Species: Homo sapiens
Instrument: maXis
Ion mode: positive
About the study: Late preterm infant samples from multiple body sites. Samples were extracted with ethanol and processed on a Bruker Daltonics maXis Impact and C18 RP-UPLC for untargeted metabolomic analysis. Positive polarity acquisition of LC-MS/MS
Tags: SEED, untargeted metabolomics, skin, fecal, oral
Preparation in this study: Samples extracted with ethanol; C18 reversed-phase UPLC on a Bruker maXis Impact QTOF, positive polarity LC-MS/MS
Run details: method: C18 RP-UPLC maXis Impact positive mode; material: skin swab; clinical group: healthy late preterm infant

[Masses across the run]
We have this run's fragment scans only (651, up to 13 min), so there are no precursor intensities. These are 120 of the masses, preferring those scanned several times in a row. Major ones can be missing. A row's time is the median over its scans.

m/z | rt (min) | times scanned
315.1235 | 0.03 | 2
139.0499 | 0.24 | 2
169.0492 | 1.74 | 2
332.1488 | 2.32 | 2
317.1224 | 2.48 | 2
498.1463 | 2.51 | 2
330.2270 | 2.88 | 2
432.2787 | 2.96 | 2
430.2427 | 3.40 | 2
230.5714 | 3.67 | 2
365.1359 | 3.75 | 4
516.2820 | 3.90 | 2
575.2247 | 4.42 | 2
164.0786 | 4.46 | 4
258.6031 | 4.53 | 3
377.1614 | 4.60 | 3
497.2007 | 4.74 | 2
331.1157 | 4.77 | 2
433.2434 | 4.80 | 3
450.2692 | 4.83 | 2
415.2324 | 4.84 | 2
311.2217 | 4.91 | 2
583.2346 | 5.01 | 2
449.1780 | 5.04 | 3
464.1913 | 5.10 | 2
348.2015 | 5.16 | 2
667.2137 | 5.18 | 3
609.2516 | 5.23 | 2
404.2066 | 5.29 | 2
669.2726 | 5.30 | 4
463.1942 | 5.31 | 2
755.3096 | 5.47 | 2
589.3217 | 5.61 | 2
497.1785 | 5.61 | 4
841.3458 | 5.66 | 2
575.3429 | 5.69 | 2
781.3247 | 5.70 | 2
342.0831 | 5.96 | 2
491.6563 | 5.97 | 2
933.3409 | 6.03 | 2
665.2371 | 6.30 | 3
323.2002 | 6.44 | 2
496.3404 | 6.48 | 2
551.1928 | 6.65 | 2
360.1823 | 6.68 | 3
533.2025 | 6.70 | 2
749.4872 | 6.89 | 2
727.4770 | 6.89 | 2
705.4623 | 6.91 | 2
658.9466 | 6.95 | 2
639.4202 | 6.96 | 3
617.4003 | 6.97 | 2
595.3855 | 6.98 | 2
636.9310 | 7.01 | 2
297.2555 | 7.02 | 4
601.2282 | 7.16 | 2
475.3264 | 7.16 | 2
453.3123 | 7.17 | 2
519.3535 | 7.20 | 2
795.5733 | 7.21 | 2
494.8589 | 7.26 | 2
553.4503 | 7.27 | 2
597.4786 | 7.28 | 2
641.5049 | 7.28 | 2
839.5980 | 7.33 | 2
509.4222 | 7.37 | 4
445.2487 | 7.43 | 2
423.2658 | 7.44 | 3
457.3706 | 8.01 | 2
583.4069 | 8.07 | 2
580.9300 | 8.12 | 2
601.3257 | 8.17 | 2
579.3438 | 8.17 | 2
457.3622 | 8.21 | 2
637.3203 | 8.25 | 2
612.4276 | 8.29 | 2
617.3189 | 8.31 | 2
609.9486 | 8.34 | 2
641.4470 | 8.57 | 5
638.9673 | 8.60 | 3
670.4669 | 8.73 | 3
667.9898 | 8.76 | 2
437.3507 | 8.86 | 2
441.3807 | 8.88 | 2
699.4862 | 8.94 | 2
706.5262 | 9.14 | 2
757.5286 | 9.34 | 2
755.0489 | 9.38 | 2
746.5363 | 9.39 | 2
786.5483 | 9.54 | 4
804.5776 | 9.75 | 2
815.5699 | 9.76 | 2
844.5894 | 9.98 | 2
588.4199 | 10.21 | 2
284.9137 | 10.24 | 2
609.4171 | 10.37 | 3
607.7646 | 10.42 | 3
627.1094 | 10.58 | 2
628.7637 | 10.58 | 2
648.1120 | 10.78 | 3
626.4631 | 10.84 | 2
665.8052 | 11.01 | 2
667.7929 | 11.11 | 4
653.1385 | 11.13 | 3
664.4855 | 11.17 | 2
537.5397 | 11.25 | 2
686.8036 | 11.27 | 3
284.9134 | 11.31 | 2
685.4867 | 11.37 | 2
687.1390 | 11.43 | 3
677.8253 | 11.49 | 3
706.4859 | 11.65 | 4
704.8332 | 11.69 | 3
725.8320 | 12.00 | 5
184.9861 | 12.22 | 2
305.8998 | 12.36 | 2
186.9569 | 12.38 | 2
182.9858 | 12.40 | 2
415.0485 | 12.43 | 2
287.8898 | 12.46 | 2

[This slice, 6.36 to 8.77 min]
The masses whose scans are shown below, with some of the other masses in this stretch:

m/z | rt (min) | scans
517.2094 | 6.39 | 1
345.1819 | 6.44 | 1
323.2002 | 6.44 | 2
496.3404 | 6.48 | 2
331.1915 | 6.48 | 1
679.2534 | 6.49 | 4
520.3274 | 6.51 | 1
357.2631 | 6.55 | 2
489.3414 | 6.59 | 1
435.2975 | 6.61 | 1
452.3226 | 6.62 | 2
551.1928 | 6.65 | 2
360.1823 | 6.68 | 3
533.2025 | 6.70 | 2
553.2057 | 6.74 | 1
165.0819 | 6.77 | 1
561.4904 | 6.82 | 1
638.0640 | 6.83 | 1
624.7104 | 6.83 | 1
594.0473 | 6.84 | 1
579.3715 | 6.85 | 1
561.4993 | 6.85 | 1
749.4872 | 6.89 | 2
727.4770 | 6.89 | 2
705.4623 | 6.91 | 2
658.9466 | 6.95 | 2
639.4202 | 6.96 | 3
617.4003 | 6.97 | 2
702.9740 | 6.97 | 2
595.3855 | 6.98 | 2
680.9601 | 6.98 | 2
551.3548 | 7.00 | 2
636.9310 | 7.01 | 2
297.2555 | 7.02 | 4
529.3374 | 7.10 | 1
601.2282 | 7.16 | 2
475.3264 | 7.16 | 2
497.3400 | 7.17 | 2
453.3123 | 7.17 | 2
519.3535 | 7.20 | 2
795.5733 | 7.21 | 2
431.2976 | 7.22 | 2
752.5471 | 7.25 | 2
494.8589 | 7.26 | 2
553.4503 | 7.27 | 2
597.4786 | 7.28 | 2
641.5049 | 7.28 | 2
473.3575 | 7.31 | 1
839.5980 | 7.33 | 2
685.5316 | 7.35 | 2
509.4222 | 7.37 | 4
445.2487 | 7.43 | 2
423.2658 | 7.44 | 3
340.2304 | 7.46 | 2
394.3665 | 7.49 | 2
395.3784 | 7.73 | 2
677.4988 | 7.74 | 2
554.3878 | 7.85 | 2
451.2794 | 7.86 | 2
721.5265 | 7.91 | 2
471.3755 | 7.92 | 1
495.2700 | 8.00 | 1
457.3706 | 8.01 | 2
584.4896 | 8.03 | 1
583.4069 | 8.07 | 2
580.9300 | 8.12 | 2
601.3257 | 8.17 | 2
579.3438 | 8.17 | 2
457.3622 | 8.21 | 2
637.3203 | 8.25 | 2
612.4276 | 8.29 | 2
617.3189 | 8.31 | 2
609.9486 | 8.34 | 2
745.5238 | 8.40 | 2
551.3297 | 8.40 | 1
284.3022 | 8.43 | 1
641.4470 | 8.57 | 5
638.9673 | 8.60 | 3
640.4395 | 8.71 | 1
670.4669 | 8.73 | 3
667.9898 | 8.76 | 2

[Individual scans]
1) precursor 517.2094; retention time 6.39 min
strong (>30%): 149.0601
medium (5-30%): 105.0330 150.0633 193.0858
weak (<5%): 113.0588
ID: Best ion formula, uncertain: C27H33O10+. (p = 0.90).
Peak assignments:
  105.0330: C7H5O+
  149.0601: C9H9O2+
  193.0858: C11H13O3+

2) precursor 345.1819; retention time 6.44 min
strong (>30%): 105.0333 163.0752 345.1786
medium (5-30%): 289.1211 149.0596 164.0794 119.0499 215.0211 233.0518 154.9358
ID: Best ion formula, uncertain: C15H31NaO5P+. This ion alone may not settle the call. (p = 0.72).
Peak assignments:
  105.0333: C7H5O+
  119.0499: C8H7O+
  149.0596: C9H9O2+
  289.1211: C11H23NaO5P+ (C4H8 lost)
  345.1786: precursor

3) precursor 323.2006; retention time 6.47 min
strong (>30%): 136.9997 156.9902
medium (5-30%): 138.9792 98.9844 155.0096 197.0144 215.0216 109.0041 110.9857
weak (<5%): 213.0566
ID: C15H32O5P+; most likely C15H31O5P as [M+H]+. No structure assigned. (p = 0.71).
Candidates for C15H31O5P [M+H]+, with the chance of each:
  butyl 3-dibutoxyphosphorylpropanoate, CCCCOC(=O)CCP(=O)(OCCCC)OCCCC (35%)
  butyl 2-dibutoxyphosphorylpropanoate, CCCCOC(=O)C(C)P(=O)(OCCCC)OCCCC (7%)
  not listed (58%)
Peak assignments:
  98.9844: H4O4P+
  109.0041: C2H6O3P+
  110.9857: CH4O4P+
  136.9997: C3H6O4P+ (C12H26O lost)
  138.9792: C2H4O5P+ (C13H28 lost)
  155.0096: C3H8O5P+ (C12H24 lost)

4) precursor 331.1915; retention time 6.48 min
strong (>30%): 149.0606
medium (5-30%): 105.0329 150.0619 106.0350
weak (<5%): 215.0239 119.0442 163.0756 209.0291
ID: Tentatively 2-(2-heptoxyethoxy)ethyl benzoate, CCCCCCCOCCOCCOC(=O)c1ccccc1 (C18H28O4, [M+Na]+). (p = 0.58).
Candidates for C18H28O4 [M+Na]+, with the chance of each:
  2-(2-heptoxyethoxy)ethyl benzoate, CCCCCCCOCCOCCOC(=O)c1ccccc1 (58%)
  not listed (42%)
Peak assignments:
  149.0606: C9H9O2+ (C9H19NaO2 lost)

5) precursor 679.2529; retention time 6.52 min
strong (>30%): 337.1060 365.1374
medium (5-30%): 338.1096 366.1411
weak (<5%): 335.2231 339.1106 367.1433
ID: Best ion formula, uncertain: C38H40NaO10+. This ion alone may not settle the call. (p = 0.73)

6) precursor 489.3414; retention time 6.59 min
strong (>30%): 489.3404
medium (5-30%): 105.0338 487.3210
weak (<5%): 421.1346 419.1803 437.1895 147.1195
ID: Best ion formula, uncertain: C24H50NaO8+. This ion alone may not settle the call.

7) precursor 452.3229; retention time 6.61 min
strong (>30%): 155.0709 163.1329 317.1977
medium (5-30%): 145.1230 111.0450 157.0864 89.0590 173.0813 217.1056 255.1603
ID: Tentatively Bis[2-(2-butoxyethoxy)ethyl] hexandioate, CCCCOCCOCCOC(=O)CCCCC(=O)OCCOCCOCCCC (C22H42O8, [M+NH4]+). (p = 0.66).
Candidates for C22H42O8 [M+NH4]+, with the chance of each:
  Bis[2-(2-butoxyethoxy)ethyl] hexandioate, CCCCOCCOCCOC(=O)CCCCC(=O)OCCOCCOCCCC (66%)
  bis[2-[2-(2-methylpropoxy)ethoxy]ethyl] hexanedioate, CC(C)COCCOCCOC(=O)CCCCC(=O)OCCOCCOCC(C)C (5%)
  not listed (29%)
Peak assignments:
  89.0590: C4H9O2+
  111.0450: C6H7O2+
  145.1230: C8H17O2+
  155.0709: C8H11O3+
  157.0864: C8H13O3+
  163.1329: C8H19O3+
  173.0813: C8H13O4+
  217.1056: C10H17O5+

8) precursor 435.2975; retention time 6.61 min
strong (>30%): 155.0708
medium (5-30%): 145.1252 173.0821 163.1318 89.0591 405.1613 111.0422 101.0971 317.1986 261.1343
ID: Elutes with scan 7, and together they fit one molecule, C22H42O8, as [M+NH4]+ there and [M+H]+ here. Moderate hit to Bis[2-(2-butoxyethoxy)ethyl] hexandioate, CCCCOCCOCCOC(=O)CCCCC(=O)OCCOCCOCCCC; C22H42O8 as [M+H]+. The formula is firmer than the structure.
Peak assignments:
  89.0591: C4H9O2+
  101.0971: C6H13O+
  155.0708: C8H11O3+
  163.1318: C8H19O3+
  173.0821: C8H13O4+
  261.1343: C12H21O6+ (C10H22O2 lost)
  317.1986: C16H29O6+ (C6H14O2 lost)

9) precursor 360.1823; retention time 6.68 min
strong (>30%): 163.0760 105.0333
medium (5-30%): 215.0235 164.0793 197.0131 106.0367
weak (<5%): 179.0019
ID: Tentatively Di(propylene glycol) dibenzoate, CC(COCC(C)OC(=O)c1ccccc1)OC(=O)c1ccccc1 (C20H22O5, [M+NH4]+). (p = 0.62).
Candidates for C20H22O5 [M+NH4]+, with the chance of each:
  Di(propylene glycol) dibenzoate, CC(COCC(C)OC(=O)c1ccccc1)OC(=O)c1ccccc1 (62%)
  2-(2-benzoyloxypropoxy)propyl benzoate, CC(COC(=O)c1ccccc1)OCC(C)OC(=O)c1ccccc1 (14%)
  2-(1-benzoyloxypropan-2-yloxy)propyl benzoate, CC(COC(=O)c1ccccc1)OC(C)COC(=O)c1ccccc1 (6%)
  3-(3-benzoyloxypropoxy)propyl benzoate, O=C(OCCCOCCCOC(=O)c1ccccc1)c1ccccc1 (4%)
  not listed (14%)
Peak assignments:
  105.0333: C7H5O+
  163.0760: C10H11O2+ (C10H15NO3 lost)

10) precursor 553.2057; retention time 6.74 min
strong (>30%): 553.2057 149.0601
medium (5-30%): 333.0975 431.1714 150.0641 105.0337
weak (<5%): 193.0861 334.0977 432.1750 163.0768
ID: C28H34NaO10+; most likely C28H34O10 as [M+Na]+. No structure assigned. (p = 0.76).
Peak assignments:
  105.0337: C7H5O+
  149.0601: C9H9O2+
  553.2057: precursor

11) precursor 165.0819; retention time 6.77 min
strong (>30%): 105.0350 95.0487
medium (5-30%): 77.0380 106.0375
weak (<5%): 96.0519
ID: Best ion formula, uncertain: C10H11O2+. The selected precursor is its M+2 isotope peak. (p = 0.84)

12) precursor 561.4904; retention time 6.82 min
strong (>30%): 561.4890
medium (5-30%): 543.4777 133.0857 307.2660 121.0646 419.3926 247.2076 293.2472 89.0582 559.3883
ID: Composition C36H65O4+; not identified further. A better scan would help confirm this. (p = 0.97).
Peak assignments:
  121.0646: C8H9O+
  247.2076: C17H27O+
  293.2472: C19H33O2+
  307.2660: C20H35O2+
  419.3926: C28H51O2+ (C8H14O2 lost)
  543.4777: C36H63O3+ (H2O lost)
  561.4890: precursor

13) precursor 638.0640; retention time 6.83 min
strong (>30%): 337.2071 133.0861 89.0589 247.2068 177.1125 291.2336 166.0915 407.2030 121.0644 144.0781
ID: Small ions: 89.0589 C4H9O2+. No confident formula. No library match.

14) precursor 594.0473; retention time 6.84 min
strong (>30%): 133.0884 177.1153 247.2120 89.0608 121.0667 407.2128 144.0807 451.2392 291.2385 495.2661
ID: Small ions: 89.0608 C4H9O2+. No confident formula. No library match.

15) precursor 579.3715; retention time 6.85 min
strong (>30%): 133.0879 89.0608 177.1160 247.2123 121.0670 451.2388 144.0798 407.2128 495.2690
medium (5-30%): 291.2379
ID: Small ions: 89.0608 C4H9O2+. No confident formula. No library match.

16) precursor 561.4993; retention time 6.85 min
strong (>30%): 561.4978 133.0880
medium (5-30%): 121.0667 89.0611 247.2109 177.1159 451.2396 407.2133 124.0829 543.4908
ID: Mass differences fit H2O to 543.4908. Small ions: 89.0611 C4H9O2+. No confident formula. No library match.

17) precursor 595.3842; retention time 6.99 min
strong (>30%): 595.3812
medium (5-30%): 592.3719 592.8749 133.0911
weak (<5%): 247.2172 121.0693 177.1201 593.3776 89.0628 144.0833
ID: Best ion formula, uncertain: C31H56NaO9+. A better scan would help confirm this.

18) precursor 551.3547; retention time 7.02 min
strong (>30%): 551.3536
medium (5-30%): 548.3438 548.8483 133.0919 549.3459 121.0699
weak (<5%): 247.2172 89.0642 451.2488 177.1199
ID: Best ion formula, uncertain: C29H52NaO8+. This ion alone may not settle the call.

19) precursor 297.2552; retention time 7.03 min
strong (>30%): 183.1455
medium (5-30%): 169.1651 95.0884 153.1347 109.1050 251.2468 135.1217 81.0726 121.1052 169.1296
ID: No confident formula. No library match.

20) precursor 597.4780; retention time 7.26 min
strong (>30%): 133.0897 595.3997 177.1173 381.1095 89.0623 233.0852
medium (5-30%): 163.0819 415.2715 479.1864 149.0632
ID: No confident formula. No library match.

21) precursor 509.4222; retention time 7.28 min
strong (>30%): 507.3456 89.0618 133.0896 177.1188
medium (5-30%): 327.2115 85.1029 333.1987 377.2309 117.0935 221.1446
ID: Small ions: 85.1029 C6H13+. No confident formula. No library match.

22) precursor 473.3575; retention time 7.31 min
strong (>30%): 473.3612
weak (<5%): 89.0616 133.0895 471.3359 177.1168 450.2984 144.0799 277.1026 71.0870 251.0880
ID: Best ion formula, uncertain: C30H49O4+. A better scan would help confirm this.

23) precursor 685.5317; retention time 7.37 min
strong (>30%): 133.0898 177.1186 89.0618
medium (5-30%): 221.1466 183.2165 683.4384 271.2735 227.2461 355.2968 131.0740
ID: Small ions: 89.0618 C4H9O2+. No confident formula. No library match.

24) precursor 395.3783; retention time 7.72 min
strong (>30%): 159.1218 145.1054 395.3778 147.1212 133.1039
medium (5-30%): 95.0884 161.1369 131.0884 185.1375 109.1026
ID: Small ions: 109.1026 C8H13+. No confident formula. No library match.

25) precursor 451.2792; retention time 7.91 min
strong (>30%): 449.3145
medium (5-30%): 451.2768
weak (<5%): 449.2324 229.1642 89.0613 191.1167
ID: Best ion formula, uncertain: C27H40NaO4+. This ion alone may not settle the call. Some main peaks are unassigned, so the spectrum may be mixed.

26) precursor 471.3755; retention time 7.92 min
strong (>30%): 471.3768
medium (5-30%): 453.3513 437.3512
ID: Best ion formula, uncertain: C29H52NaO3+. This ion alone may not settle the call.

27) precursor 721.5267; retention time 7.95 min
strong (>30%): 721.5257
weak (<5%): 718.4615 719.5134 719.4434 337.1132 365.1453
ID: Best ion formula, uncertain: C40H74NaO9+. This ion alone may not settle the call.

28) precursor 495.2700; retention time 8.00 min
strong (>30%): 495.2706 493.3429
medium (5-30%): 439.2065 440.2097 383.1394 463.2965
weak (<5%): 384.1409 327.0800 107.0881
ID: Composition C30H40O4P+; not identified further. A better scan would help confirm this.

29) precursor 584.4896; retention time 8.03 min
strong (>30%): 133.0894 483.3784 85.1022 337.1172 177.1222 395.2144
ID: Best ion formula, uncertain: C34H66NO6+.

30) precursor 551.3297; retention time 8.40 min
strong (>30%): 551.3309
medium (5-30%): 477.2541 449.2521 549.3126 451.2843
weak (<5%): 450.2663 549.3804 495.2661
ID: Best ion formula, uncertain: C33H44FN2O4+. A better scan would help confirm this. (p = 0.73).
Candidates for C33H43FN2O4 [M+H]+, with the chance of each:
  Cc1nc2c(cc(C3CCC(C)(C)CC3)n2C)c(-c2cc(F)c3c(c2C)CCCO3)c1C(OC(C)(C)C)C(=O)O (27%)
  not listed (73%)
Peak assignments:
  449.2521: C29H34FO3+ (C4H10N2O lost)
  450.2663: C28H36NO4+ (C5H8FN lost)
  451.2843: C29H39O4+ (C4H5FN2 lost)
  477.2541: C29H34FN2O3+ (C4H10O lost)
  495.2661: C29H36FN2O4+ (C4H8 lost)
  551.3309: precursor

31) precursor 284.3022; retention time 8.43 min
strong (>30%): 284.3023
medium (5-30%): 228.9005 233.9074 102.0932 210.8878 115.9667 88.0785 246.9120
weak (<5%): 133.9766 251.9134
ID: Likely inorganic or metal-containing ion. (p = 0.80)

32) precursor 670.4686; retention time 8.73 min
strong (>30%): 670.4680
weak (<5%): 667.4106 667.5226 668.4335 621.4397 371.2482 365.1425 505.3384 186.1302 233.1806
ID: Best ion formula, uncertain: C38H65NNaO7+. This ion alone may not settle the call. (p = 0.59).
Peak assignments:
  186.1302: C13H16N+
  670.4680: precursor

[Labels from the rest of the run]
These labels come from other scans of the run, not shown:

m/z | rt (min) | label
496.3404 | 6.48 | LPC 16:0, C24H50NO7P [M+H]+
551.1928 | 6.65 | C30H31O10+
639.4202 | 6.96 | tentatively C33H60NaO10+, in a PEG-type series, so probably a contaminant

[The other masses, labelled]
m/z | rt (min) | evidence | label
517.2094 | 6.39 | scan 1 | tentatively C27H33O10+
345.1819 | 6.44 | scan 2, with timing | probably [M+Na]+ of the molecule that gives 323.2002 (C15H31O5P)
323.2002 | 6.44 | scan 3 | probably C15H31O5P [M+H]+
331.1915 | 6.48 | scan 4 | tentatively 2-(2-heptoxyethoxy)ethyl benzoate, C18H28O4 [M+Na]+, usually a lab contaminant
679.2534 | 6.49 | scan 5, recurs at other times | tentatively C38H40NaO10+ (perhaps background, or a peak's tail)
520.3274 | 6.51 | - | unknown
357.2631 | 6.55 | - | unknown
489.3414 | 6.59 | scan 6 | tentatively C24H50NaO8+
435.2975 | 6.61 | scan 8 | tentatively Bis[2-(2-butoxyethoxy)ethyl] hexandioate or an isomer, C22H42O8 [M+H]+, usually a lab contaminant
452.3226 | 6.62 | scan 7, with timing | probably [M+NH4]+ of the molecule that gives 435.2975 (tentatively Bis[2-(2-butoxyethoxy)ethyl] hexandioate or an isomer), usually a lab contaminant
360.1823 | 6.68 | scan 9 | tentatively Di(propylene glycol) dibenzoate, C20H22O5 [M+NH4]+, usually a lab contaminant
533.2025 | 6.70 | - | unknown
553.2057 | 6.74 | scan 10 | probably C28H34O10 [M+Na]+
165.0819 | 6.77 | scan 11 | perhaps an isotope peak of C10H11O2+
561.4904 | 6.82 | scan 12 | probably C36H65O4+
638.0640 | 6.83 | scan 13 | unknown
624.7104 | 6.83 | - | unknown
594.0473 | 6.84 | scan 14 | unknown
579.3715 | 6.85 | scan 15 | unknown
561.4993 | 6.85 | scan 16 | unknown
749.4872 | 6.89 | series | likely a PEG-type polymer or detergent, one of a series with steps of C2H4O
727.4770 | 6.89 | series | likely a PEG-type polymer or detergent, one of a series with steps of C2H4O
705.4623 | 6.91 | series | likely a PEG-type polymer or detergent, one of a series with steps of C2H4O
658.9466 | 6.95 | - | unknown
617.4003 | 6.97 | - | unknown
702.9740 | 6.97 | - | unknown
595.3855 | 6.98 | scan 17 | tentatively C31H56NaO9+
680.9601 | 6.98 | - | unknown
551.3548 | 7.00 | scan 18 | tentatively C29H52NaO8+
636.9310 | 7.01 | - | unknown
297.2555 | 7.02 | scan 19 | unknown
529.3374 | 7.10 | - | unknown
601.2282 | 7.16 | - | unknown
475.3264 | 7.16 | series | likely a PEG-type polymer or detergent, one of a series with steps of C2H4O
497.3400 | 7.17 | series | likely a PEG-type polymer or detergent, one of a series with steps of C2H4O
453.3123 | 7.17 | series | likely a PEG-type polymer or detergent, one of a series with steps of C2H4O
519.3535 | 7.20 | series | likely a PEG-type polymer or detergent, one of a series with steps of C2H4O
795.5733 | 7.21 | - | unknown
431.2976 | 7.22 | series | likely a PEG-type polymer or detergent, one of a series with steps of C2H4O
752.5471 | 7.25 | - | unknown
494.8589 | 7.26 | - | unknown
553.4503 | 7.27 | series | likely a PEG-type polymer or detergent, one of a series with steps of C2H4O
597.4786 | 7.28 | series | likely a PEG-type polymer or detergent, one of a series with steps of C2H4O
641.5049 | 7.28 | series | likely a PEG-type polymer or detergent, one of a series with steps of C2H4O
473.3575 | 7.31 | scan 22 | tentatively C30H49O4+
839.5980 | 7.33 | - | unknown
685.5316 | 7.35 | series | likely a PEG-type polymer or detergent, one of a series with steps of C2H4O
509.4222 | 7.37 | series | likely a PEG-type polymer or detergent, one of a series with steps of C2H4O
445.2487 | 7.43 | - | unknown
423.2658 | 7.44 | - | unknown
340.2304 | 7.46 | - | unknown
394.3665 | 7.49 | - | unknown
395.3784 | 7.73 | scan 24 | unknown
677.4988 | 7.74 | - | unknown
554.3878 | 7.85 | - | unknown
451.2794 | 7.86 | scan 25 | tentatively C27H40NaO4+ (the spectrum may be mixed)
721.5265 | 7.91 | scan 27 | tentatively C40H74NaO9+
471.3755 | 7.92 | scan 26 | tentatively C29H52NaO3+
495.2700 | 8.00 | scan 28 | probably C30H40O4P+
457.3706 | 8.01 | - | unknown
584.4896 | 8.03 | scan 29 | tentatively C34H66NO6+
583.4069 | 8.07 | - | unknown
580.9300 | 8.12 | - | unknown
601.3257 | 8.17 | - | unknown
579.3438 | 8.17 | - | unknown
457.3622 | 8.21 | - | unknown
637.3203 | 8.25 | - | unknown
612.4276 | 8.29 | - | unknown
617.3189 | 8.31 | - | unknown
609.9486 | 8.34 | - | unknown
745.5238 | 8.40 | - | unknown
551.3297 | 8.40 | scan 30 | tentatively C33H44FN2O4+
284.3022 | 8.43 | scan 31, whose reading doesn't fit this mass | unknown
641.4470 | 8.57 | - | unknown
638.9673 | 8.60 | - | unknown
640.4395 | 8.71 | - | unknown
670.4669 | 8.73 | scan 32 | tentatively C38H65NNaO7+
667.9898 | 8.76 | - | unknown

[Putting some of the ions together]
- At 6.44 min, 2 masses probably come from one molecule, C15H31O5P: 323.2002 [M+H]+ and 345.1819 [M+Na]+.
- At 6.61 min, 2 masses probably come from one molecule, tentatively Bis[2-(2-butoxyethoxy)ethyl] hexandioate or an isomer (C22H42O8), usually a lab contaminant: 435.2975 [M+H]+ and 452.3226 [M+NH4]+.